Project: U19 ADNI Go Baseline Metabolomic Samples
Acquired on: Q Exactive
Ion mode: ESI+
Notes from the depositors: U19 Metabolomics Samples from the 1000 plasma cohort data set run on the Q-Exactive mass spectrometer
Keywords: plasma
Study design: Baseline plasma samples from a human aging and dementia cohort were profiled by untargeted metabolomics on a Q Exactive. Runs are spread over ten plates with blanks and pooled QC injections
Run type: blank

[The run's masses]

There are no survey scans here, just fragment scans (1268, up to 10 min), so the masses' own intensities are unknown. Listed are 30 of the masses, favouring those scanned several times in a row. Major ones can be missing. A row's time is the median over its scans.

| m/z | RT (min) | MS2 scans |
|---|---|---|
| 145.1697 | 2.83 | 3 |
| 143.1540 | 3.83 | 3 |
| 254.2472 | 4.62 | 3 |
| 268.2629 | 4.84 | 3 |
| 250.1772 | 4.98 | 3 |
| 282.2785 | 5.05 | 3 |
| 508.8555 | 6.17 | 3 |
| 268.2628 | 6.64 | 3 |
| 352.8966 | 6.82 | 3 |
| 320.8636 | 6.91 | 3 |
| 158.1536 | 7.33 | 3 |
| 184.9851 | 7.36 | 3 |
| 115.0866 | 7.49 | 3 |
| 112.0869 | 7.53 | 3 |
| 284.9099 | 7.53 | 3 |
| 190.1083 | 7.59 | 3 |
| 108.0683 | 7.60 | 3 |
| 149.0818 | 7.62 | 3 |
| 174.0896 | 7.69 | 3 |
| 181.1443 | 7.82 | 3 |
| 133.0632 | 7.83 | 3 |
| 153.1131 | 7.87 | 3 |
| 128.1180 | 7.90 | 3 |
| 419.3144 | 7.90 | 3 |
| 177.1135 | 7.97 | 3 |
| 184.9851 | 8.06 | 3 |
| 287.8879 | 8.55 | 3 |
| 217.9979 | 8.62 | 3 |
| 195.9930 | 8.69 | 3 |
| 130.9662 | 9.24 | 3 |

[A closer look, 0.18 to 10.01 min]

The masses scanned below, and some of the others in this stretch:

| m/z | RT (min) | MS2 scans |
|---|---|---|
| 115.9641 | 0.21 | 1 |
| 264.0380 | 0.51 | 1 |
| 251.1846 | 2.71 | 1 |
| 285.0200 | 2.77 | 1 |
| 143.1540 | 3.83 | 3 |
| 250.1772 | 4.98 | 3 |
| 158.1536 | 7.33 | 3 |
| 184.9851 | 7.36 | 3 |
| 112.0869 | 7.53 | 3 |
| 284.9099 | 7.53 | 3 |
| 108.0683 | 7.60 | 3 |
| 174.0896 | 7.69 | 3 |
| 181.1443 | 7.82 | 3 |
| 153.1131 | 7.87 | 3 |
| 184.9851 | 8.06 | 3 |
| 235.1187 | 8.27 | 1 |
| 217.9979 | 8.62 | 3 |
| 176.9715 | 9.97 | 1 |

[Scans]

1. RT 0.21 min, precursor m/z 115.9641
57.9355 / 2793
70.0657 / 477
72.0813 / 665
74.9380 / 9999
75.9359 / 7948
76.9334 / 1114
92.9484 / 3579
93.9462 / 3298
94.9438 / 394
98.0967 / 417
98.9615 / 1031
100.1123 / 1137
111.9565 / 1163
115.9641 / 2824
Reads as inorganic or metal-containing ion. Confidence 0.80.

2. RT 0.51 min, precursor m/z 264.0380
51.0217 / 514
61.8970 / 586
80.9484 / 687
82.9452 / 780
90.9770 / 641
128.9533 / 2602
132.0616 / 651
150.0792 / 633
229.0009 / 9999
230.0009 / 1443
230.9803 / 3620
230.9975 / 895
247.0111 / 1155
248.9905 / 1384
Precursor loses NH3 to 247.0111, H2O + NH3 to 229.0009. Formula: undetermined. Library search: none.

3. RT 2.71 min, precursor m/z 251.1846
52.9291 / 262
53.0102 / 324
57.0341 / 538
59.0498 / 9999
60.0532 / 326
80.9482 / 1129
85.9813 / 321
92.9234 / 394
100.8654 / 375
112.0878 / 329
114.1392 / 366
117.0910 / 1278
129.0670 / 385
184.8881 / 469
Tentatively Tetrapropylene glycol, CC(O)COC(C)COC(C)COC(C)CO (C12H26O5, [M+H]+). Confidence 0.50. Class: Organooxygen compounds.
Candidates for C12H26O5 [M+H]+, with the chance of each:
- 50% Tetrapropylene glycol, CC(O)COC(C)COC(C)COC(C)CO
- 5% CC(O)COC(C)COCC(C)OCC(C)O
- 5% 1-[2-[2-(2-hydroxypropoxy)propoxy]propoxy]propan-2-ol, CC(O)COCC(C)OCC(C)OCC(C)O
- 5% CC(O)COCC(C)OC(C)COCC(C)O
- 35% something else
Assigned peaks:
- 117.0910 C6H13O2+
- 59.0498 C3H7O+
- 57.0341 C3H5O+

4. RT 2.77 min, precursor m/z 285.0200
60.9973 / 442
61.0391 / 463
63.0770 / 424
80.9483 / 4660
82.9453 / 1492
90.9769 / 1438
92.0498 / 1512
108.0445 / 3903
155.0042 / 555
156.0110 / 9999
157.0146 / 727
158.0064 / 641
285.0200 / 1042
Likely Sulfachloropyridazine, Nc1ccc(S(=O)(=O)Nc2ccc(Cl)nn2)cc1 (C10H9ClN4O2S, [M+H]+). Confidence 0.86. Class: Benzene and substituted derivatives.
Candidates for C10H9ClN4O2S [M+H]+, with the chance of each:
- 86% Sulfachloropyridazine, Nc1ccc(S(=O)(=O)Nc2ccc(Cl)nn2)cc1
- 4% Sulfaclozine, Nc1ccc(S(=O)(=O)Nc2cncc(Cl)n2)cc1
- 10% something else
Assigned peaks:
- 285.0200 C10H10ClN4O2S+ precursor
- 156.0110 C6H6NO2S+ from *S(=O)(=O)c1ccc(N)cc1
- 108.0445 C6H6NO+
- 92.0498 C6H6N+ from *c1ccc(N)cc1

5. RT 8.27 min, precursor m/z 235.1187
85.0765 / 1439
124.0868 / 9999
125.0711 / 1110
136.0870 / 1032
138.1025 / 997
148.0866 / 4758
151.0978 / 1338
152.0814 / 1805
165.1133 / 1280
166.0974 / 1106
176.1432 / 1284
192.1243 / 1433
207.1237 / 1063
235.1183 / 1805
Ion formula probably C11H15N4O2+. Confidence 0.81.
Assigned peaks:
- 235.1183 C11H15N4O2+ precursor
- 207.1237 C10H15N4O+
- 166.0974 C8H12N3O+
- 165.1133 C8H13N4+
- 152.0814 C7H10N3O+
- 151.0978 C7H11N4+
- 148.0866 C8H10N3+
- 138.1025 C7H12N3+
- 136.0870 C7H10N3+
- 125.0711 C6H9N2O+
- 124.0868 C6H10N3+
- 85.0765 C4H9N2+

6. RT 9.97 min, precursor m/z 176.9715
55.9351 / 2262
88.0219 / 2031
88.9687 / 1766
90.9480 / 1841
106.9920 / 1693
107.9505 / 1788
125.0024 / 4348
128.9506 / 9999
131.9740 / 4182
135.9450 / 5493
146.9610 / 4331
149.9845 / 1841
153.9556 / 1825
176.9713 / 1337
Reads as inorganic or metal-containing ion. Confidence 0.80.

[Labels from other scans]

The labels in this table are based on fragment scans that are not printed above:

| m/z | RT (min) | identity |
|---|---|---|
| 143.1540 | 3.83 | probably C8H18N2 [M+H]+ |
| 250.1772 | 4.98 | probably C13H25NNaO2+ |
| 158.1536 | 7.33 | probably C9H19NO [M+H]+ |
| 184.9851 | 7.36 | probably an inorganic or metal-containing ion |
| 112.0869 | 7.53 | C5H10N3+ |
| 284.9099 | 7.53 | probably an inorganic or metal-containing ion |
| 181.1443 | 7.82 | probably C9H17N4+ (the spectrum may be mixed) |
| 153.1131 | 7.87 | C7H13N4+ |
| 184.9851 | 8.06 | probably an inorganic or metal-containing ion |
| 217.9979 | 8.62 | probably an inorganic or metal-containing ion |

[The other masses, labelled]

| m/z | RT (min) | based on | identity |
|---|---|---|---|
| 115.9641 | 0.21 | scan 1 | probably an inorganic or metal-containing ion |
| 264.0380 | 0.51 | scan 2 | unknown |
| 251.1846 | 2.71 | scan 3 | tentatively Tetrapropylene glycol, C12H26O5 [M+H]+, usually a lab contaminant |
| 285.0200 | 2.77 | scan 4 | likely Sulfachloropyridazine, C10H9ClN4O2S [M+H]+, often an added standard |
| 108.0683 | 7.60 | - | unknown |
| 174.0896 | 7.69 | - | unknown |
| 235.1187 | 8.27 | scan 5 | tentatively C11H15N4O2+ |
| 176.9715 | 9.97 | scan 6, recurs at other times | probably an inorganic or metal-containing ion (perhaps background, or a peak's tail) |